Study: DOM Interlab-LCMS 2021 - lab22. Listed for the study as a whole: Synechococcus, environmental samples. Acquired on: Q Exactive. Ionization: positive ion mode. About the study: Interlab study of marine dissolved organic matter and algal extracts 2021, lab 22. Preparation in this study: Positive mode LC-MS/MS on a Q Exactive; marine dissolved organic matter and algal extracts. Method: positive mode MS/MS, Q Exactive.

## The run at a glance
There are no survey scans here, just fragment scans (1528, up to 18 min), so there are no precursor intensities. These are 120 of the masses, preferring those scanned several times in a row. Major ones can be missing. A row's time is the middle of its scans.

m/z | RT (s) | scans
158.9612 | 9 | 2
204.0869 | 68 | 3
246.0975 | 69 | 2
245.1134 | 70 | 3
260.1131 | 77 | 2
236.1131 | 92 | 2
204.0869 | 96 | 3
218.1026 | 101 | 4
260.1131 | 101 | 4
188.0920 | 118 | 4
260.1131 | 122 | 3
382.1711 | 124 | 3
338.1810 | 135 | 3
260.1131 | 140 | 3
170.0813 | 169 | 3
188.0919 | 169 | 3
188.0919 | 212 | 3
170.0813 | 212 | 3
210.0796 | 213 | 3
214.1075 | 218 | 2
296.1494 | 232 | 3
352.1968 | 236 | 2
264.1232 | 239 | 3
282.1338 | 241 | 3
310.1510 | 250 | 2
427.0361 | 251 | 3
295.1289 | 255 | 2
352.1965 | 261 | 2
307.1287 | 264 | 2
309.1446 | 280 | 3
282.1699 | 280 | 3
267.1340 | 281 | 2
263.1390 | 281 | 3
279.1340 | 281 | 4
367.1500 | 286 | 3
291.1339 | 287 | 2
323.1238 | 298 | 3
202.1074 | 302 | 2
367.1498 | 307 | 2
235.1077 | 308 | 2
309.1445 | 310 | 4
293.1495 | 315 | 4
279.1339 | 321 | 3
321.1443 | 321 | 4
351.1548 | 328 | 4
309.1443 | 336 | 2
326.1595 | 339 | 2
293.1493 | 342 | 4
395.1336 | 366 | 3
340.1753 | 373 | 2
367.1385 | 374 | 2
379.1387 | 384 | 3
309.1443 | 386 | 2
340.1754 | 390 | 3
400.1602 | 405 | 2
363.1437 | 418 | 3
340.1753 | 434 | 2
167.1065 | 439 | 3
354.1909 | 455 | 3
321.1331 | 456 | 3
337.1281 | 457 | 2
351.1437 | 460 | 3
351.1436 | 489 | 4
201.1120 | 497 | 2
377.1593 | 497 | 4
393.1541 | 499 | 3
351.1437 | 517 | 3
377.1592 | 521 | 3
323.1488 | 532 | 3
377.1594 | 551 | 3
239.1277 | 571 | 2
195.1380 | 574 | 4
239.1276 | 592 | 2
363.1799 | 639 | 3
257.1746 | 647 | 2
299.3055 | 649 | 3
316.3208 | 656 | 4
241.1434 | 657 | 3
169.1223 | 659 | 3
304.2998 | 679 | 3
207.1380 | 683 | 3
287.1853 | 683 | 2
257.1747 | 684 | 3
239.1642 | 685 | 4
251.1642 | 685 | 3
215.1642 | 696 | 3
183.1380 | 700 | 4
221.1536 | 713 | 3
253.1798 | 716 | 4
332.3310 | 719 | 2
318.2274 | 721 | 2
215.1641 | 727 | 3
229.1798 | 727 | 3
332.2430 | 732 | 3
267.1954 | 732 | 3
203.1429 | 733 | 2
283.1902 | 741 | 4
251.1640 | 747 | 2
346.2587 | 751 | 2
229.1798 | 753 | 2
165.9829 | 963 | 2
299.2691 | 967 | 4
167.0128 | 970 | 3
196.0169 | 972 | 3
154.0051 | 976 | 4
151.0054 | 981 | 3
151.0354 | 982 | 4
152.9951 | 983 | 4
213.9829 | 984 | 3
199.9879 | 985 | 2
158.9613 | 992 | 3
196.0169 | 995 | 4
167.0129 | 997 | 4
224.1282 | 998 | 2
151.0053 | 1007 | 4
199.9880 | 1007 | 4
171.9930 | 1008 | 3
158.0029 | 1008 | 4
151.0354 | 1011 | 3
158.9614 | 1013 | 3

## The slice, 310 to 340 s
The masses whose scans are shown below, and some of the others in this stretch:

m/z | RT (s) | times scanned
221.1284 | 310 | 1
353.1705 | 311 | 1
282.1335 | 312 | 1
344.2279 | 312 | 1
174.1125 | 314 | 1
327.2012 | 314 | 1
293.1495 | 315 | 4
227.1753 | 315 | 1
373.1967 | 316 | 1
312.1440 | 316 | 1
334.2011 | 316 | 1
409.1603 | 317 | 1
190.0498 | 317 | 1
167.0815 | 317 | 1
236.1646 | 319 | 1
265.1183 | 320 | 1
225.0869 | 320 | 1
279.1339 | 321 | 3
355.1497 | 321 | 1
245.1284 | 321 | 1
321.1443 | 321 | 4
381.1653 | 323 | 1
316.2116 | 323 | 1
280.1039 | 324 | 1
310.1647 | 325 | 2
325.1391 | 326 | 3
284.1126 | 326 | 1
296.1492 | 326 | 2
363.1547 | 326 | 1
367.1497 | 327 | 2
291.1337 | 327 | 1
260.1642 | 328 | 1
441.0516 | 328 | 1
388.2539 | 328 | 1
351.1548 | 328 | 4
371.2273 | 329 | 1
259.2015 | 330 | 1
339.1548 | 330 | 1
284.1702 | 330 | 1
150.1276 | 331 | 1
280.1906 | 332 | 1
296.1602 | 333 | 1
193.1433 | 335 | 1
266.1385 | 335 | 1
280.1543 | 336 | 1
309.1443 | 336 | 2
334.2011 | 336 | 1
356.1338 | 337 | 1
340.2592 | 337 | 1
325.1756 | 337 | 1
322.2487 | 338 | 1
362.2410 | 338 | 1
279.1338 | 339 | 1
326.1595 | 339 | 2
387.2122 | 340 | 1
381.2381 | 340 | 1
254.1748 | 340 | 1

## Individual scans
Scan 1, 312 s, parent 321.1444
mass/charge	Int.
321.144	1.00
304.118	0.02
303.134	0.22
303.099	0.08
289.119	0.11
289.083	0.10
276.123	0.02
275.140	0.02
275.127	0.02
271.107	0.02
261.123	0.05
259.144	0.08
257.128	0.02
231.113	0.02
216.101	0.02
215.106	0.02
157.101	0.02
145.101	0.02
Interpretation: Assigned product ions: 303.134 C16H19N2O4+, 289.119 C15H17N2O4+, 261.123 C14H17N2O3+, 259.144 C15H19N2O2+. Ion formula C16H21N2O5+; adduct and structure open.

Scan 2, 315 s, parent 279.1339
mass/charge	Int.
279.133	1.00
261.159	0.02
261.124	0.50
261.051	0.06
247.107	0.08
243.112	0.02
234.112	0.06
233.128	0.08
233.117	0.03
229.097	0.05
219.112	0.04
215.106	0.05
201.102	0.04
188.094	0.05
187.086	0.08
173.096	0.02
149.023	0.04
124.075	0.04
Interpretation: Peaks explained: 261.124 C14H17N2O3+, 247.107 C13H15N2O3+, 233.128 C13H17N2O2+. Tentative composition C14H19N2O4+. Possibly formed in the source.

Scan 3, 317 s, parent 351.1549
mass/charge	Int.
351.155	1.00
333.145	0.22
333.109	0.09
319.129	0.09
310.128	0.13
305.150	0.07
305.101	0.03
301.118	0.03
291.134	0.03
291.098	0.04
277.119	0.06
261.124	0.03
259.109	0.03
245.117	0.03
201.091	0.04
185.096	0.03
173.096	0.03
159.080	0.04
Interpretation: Fragments: 333.145 C17H21N2O5+, 319.129 C16H19N2O5+, 310.128 C15H20NO6+. Ion formula C17H23N2O6+; adduct and structure open.

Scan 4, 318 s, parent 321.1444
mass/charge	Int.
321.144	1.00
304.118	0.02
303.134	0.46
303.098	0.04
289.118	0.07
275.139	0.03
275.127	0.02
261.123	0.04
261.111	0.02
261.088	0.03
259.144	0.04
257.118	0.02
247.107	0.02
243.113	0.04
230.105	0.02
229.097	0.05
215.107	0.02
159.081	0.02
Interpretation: Assigned ions: 303.134 C16H19N2O4+, 289.118 C15H17N2O4+, 229.097 C13H13N2O2+. Likely formula C16H20N2O5 ([M+H]+, ion C16H21N2O5+).

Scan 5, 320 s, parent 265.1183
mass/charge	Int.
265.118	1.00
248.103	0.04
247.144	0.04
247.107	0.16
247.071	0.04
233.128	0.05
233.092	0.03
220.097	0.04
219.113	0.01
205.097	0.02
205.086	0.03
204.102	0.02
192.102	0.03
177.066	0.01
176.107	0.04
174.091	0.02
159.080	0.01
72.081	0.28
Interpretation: Fragments: 247.107 C13H15N2O3+, 72.081 C4H10N+. Ion formula C13H17N2O4+; adduct and structure open.

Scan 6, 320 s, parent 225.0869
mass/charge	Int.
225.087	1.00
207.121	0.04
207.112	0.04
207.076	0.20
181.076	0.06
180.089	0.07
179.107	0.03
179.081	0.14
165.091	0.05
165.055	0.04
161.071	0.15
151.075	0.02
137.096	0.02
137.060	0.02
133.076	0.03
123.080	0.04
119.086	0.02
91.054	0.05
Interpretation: Fragments: 207.076 C10H11N2O3+, 179.081 C9H11N2O2+, 165.055 C9H9O3+, 161.071 C9H9N2O+, 123.080 C8H11O+, 91.054 C7H7+. Likely formula C10H12N2O4 ([M+H]+, ion C10H13N2O4+).

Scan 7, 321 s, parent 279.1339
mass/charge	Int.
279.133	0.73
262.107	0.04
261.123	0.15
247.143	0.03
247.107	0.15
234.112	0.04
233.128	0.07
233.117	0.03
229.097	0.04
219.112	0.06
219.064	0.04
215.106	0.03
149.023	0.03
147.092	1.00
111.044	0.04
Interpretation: Peaks explained: 247.107 C13H15N2O3+, 147.092 C9H11N2+. Ion formula C14H19N2O4+; adduct and structure open. Possibly formed in the source.

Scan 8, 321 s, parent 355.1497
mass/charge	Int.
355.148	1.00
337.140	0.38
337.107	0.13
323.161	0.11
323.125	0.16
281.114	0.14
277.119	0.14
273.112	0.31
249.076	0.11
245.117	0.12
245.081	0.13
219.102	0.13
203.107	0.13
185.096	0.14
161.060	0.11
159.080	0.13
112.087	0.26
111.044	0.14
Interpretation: Precursor loses H2O to 337.140. Fragments with one fitting formula: 112.087 C5H10N3+, 111.044 C6H7O2+. No confident formula. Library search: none.

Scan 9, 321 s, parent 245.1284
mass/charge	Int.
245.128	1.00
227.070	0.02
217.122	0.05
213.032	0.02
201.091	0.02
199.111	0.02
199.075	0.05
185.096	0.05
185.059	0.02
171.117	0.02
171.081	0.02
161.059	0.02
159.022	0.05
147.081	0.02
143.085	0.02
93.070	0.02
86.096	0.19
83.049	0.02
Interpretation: Assigned ions: 201.091 C13H13O2+, 199.075 C13H11O2+, 185.096 C13H13O+, 147.081 C10H11O+, 143.085 C11H11+, 86.096 C5H12N+. Likely formula C14H16N2O2 ([M+H]+, ion C14H17N2O2+).

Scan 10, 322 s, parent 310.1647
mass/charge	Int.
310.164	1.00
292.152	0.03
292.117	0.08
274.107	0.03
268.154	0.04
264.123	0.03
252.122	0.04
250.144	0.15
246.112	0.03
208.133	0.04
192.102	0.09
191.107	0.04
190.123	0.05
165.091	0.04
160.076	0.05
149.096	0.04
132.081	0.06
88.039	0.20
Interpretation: Assigned product ions: 250.144 C14H20NO3+, 192.102 C11H14NO2+, 132.081 C9H10N+, 88.039 C3H6NO2+. Ion formula C16H24NO5+; adduct and structure open.

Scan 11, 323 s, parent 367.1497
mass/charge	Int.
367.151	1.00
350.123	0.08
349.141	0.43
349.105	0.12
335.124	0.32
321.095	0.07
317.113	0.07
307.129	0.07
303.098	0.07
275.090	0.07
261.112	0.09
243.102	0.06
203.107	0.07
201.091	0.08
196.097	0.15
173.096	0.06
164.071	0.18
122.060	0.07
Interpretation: Precursor loses NH3 to 350.123, CH4O to 335.124, C2H4O2 to 307.129, C8H13NO5 to 164.071. Assigned product ions: 350.123 C17H20NO7+, 335.124 C16H19N2O6+, 261.112 C15H17O4+, 201.091 C13H13O2+, 196.097 C10H14NO3+, 164.071 C9H10NO2+. Tentative composition C17H23N2O7+.

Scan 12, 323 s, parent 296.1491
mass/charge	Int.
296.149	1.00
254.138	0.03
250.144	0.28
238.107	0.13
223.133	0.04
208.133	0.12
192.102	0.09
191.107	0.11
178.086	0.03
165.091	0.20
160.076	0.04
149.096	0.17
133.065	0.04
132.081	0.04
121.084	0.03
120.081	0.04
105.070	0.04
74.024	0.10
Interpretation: Fragment formulas: 250.144 C14H20NO3+, 165.091 C10H13O2+. Likely formula C15H21NO5 ([M+H]+, ion C15H22NO5+).

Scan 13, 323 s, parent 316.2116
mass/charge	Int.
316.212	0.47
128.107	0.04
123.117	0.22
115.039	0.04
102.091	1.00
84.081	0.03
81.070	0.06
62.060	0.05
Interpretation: Fragment formulas: 123.117 C9H15+, 102.091 C5H12NO+. Likely formula C16H29NO5 ([M+H]+, ion C16H30NO5+). Likely class: Fatty Acyls.
Structure candidates for C16H29NO5 [M+H]+, most likely first: COC(=O)CCC(=O)OCCN1C(C)(C)CC(O)CC1(C)C (11%); CC1(C)CC(OC(=O)CCCC(=O)O)CC(C)(C)N1CCO (in silico) (3%); COC(=O)CCC(=O)OC1CC(C)(C)N(CCO)C(C)(C)C1 (in silico) (3%); not listed (83%)

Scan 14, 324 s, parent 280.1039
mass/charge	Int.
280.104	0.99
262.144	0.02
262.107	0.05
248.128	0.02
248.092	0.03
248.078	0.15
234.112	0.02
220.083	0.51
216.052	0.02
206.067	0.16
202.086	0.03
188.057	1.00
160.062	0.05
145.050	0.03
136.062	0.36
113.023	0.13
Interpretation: Fragment formulas: 220.083 C9H10N5O2+, 188.057 C8H6N5O+, 136.062 C5H6N5+. Likely formula C11H13N5O4 ([M+H]+, ion C11H14N5O4+).
Structure candidates for C11H13N5O4 [M+H]+, most likely first: COC(=O)CC(Nc1ncnc2nc[nH]c12)C(=O)OC (in silico) (17%); not listed (83%)

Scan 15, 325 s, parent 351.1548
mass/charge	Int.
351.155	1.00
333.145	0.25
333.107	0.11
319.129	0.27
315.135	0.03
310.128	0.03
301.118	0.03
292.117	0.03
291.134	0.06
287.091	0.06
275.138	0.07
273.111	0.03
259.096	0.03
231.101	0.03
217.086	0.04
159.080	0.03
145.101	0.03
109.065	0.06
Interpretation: Precursor loses H2O to 333.145, CH4O to 319.129, 2 H2O to 315.135, C2H4O2 to 291.134. Ion formula C17H23N2O6+; adduct and structure open. A better scan would help confirm this.

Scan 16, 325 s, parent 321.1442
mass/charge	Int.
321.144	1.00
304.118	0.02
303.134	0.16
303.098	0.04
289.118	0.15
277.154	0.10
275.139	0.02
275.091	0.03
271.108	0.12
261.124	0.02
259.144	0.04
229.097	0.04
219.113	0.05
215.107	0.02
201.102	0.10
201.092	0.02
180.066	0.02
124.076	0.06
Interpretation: Fragment formulas: 303.134 C16H19N2O4+, 289.118 C15H17N2O4+, 277.154 C15H21N2O3+, 271.108 C15H15N2O3+, 201.102 C12H13N2O+, 124.076 C7H10NO+. Likely formula C16H20N2O5 ([M+H]+, ion C16H21N2O5+).

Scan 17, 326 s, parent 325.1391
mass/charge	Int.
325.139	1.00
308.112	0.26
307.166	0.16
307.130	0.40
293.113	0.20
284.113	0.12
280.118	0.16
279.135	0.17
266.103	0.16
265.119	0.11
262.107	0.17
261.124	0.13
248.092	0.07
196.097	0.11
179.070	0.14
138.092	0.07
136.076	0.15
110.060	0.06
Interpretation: Fragment formulas: 308.112 C15H18NO6+, 307.130 C15H19N2O5+, 293.113 C14H17N2O5+, 280.118 C14H18NO5+, 279.135 C14H19N2O4+, 262.107 C14H16NO4+. Ion formula C15H21N2O6+; adduct and structure open.

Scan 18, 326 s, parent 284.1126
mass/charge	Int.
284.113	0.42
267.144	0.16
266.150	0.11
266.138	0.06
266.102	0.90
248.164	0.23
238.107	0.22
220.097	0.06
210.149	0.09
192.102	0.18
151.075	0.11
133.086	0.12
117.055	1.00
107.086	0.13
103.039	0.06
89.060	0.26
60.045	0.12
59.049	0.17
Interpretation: Assigned product ions: 266.102 C13H16NO5+, 117.055 C5H9O3+. Ion formula C13H18NO6+; adduct and structure open.

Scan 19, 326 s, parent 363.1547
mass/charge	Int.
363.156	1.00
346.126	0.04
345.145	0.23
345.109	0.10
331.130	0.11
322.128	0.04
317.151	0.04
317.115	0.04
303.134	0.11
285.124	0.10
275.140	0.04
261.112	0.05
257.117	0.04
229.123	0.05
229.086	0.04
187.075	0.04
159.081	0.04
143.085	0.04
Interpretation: Tentative composition C18H23N2O6+. This ion alone may not settle the call.

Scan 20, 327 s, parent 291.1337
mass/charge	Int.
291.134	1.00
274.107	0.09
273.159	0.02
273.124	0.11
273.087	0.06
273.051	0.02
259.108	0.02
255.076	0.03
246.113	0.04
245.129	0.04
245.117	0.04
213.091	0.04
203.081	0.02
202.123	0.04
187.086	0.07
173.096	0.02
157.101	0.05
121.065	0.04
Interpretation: Assigned ions: 274.107 C15H16NO4+, 273.124 C15H17N2O3+, 246.113 C14H16NO3+, 213.091 C14H13O2+, 187.086 C11H11N2O+, 157.101 C12H13+. Ion formula C15H19N2O4+; adduct and structure open.

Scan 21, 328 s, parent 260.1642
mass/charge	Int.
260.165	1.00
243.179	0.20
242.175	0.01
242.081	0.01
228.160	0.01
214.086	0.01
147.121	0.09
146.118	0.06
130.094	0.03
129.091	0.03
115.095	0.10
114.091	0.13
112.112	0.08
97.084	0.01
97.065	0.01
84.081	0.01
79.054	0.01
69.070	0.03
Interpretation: Fragments with one fitting formula: 129.091 C7H13O2+, 114.091 C6H12NO+, 112.112 C7H14N+, 84.081 C5H10N+, 69.070 C5H9+. No confident formula. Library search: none.

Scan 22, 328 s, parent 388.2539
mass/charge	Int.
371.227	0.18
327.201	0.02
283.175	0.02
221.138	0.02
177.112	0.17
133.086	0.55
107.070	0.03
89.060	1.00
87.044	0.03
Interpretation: Fragments: 371.227 C16H35O9+, 177.112 C8H17O4+, 133.086 C6H13O3+, 89.060 C4H9O2+. Octaethylene glycol, OCCOCCOCCOCCOCCOCCOCCOCCO; C16H34O9, [M+NH4]+. No standard was run. Likely class: Organooxygen compounds.
Structure candidates for C16H34O9 [M+NH4]+, most likely first: Octaethylene glycol, OCCOCCOCCOCCOCCOCCOCCOCCO (91%); not listed (9%)

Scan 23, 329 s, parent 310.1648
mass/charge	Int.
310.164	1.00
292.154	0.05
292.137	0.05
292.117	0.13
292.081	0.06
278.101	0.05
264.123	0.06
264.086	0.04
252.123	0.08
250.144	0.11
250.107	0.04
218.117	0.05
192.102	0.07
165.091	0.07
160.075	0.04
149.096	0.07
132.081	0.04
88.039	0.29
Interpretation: Fragment formulas: 252.123 C13H18NO4+, 250.144 C14H20NO3+, 192.102 C11H14NO2+, 165.091 C10H13O2+, 149.096 C10H13O+, 88.039 C3H6NO2+. Ion formula C16H24NO5+; adduct and structure open.

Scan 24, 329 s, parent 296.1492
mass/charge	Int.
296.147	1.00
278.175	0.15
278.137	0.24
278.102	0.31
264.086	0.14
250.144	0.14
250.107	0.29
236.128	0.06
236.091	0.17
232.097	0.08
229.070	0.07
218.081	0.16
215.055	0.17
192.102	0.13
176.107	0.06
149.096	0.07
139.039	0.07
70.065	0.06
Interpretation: Precursor loses CH2O2 to 250.144, C2H6O to 250.107, C2H4O2 to 236.128. Fragments: 250.144 C14H20NO3+, 250.107 C13H16NO4+, 236.091 C12H14NO4+, 232.097 C13H14NO3+, 218.081 C12H12NO3+, 192.102 C11H14NO2+. Tentative composition C15H22NO5+.
Structure candidates for C15H21NO5 [M+H]+, most likely first: CC(C)OCCCN1CC23C=CC(O2)C(C(=O)O)C3C1=O (15%); not listed (85%)

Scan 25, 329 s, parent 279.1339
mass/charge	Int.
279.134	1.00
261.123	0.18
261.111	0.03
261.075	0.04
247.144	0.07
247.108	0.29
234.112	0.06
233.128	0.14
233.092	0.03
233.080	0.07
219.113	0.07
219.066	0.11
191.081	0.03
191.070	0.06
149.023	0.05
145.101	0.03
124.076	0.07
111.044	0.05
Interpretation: Assigned product ions: 261.123 C14H17N2O3+, 247.108 C13H15N2O3+, 233.128 C13H17N2O2+, 233.080 C13H13O4+, 219.113 C12H15N2O2+, 219.066 C12H11O4+. Tentative composition C14H19N2O4+. Possibly formed in the source.

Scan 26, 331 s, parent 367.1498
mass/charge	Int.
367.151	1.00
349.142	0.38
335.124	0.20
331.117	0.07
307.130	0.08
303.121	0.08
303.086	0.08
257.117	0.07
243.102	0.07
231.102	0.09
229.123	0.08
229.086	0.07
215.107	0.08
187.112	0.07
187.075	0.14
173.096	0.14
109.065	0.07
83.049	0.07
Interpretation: Precursor loses CH4O to 335.124. Tentative composition C17H23N2O7+. A better scan would help confirm this.

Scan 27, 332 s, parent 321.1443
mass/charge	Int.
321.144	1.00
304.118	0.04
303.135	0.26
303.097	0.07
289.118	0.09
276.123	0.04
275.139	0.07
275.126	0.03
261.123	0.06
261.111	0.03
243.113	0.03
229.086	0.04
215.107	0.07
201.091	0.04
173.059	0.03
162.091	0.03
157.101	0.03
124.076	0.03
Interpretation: Precursor loses CH4O to 289.118, CH3NO to 276.123, CH2O2 to 275.139, C2H4O2 to 261.123. Fragments: 289.118 C15H17N2O4+, 275.139 C15H19N2O3+, 215.107 C14H15O2+. Ion formula C16H21N2O5+; adduct and structure open.

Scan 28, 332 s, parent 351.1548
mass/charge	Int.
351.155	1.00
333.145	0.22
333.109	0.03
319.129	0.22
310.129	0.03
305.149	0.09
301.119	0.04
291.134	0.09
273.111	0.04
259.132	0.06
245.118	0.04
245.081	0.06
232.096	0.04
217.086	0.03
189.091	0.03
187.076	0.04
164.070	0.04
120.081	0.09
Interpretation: Assigned ions: 333.145 C17H21N2O5+, 319.129 C16H19N2O5+, 120.081 C8H10N+. Ion formula C17H23N2O6+; adduct and structure open.

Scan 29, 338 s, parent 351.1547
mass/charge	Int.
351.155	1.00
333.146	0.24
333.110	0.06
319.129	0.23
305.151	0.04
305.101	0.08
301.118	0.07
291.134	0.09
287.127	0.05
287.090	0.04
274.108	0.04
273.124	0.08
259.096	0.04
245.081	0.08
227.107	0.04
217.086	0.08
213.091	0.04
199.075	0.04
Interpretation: Precursor loses CH4O to 319.129, CH2O2 to 305.151, C2H4O2 to 291.134. Fragments: 319.129 C16H19N2O5+, 305.101 C16H17O6+, 291.134 C15H19N2O4+. Ion formula C17H23N2O6+; adduct and structure open.

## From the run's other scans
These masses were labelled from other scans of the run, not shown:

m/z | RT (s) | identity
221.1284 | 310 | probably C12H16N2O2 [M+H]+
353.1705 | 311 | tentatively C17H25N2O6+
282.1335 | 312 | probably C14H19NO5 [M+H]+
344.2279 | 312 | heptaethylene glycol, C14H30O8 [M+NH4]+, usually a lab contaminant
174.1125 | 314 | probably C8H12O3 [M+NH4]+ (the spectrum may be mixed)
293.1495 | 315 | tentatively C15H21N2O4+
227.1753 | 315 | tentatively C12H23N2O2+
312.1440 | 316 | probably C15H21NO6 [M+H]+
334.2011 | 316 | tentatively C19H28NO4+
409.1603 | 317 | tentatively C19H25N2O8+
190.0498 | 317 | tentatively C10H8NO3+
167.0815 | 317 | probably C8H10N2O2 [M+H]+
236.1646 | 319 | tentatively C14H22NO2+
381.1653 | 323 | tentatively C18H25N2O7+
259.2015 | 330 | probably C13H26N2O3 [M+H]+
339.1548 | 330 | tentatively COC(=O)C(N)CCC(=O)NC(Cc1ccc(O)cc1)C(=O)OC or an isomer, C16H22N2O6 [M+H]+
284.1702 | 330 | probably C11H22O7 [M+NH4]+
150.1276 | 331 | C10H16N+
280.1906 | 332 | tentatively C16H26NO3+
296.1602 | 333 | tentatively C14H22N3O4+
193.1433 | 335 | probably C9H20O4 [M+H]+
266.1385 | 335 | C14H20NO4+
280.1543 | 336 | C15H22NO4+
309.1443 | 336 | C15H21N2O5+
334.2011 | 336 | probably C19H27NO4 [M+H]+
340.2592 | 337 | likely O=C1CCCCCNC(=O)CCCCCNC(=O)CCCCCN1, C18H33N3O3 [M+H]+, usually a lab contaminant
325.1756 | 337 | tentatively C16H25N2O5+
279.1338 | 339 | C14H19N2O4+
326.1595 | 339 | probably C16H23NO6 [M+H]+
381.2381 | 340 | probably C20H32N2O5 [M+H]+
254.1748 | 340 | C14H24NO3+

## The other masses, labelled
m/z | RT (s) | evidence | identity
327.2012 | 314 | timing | probably [M+H]+ of the molecule that gives 344.2279 (heptaethylene glycol), usually a lab contaminant
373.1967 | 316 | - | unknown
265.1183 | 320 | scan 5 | C13H17N2O4+
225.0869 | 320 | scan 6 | probably C10H12N2O4 [M+H]+
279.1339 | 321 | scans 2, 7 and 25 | tentatively C14H19N2O4+
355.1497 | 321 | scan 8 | unknown
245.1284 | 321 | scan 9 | probably C14H16N2O2 [M+H]+
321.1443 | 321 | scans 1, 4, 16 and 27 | probably C16H20N2O5 [M+H]+
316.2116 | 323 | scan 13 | probably C16H29NO5 [M+H]+
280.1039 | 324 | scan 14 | probably C11H13N5O4 [M+H]+
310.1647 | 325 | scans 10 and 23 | C16H24NO5+
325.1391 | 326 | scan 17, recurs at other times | C15H21N2O6+ (perhaps background, or a peak's tail)
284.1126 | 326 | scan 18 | C13H18NO6+
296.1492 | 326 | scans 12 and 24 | probably C15H21NO5 [M+H]+
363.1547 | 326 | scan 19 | tentatively C18H23N2O6+
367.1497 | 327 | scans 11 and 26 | tentatively C17H23N2O7+
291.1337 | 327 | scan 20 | C15H19N2O4+
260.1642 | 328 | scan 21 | unknown
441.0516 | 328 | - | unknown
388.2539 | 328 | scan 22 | Octaethylene glycol, C16H34O9 [M+NH4]+, usually a lab contaminant
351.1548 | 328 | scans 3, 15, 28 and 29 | C17H23N2O6+
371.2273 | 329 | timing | probably [M+H]+ of the molecule that gives 388.2539 (Octaethylene glycol), usually a lab contaminant
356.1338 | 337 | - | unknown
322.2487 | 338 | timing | probably [M+H-H2O]+ of the molecule that gives 340.2592 (likely O=C1CCCCCNC(=O)CCCCCNC(=O)CCCCCN1), usually a lab contaminant
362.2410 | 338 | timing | probably [M+Na]+ of the molecule that gives 340.2592 (likely O=C1CCCCCNC(=O)CCCCCNC(=O)CCCCCN1), usually a lab contaminant
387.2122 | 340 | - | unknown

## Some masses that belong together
- At 312 s, 2 masses probably come from one molecule, heptaethylene glycol (C14H30O8), usually a lab contaminant: 344.2279 [M+NH4]+ and 327.2012 [M+H]+.
- At 328 s, 2 masses probably come from one molecule, Octaethylene glycol (C16H34O9), usually a lab contaminant: 388.2539 [M+NH4]+ and 371.2273 [M+H]+.
- At 337 s, 3 masses probably come from one molecule, likely O=C1CCCCCNC(=O)CCCCCNC(=O)CCCCCN1 (C18H33N3O3), usually a lab contaminant: 340.2592 [M+H]+, 362.2410 [M+Na]+ and 322.2487 [M+H-H2O]+.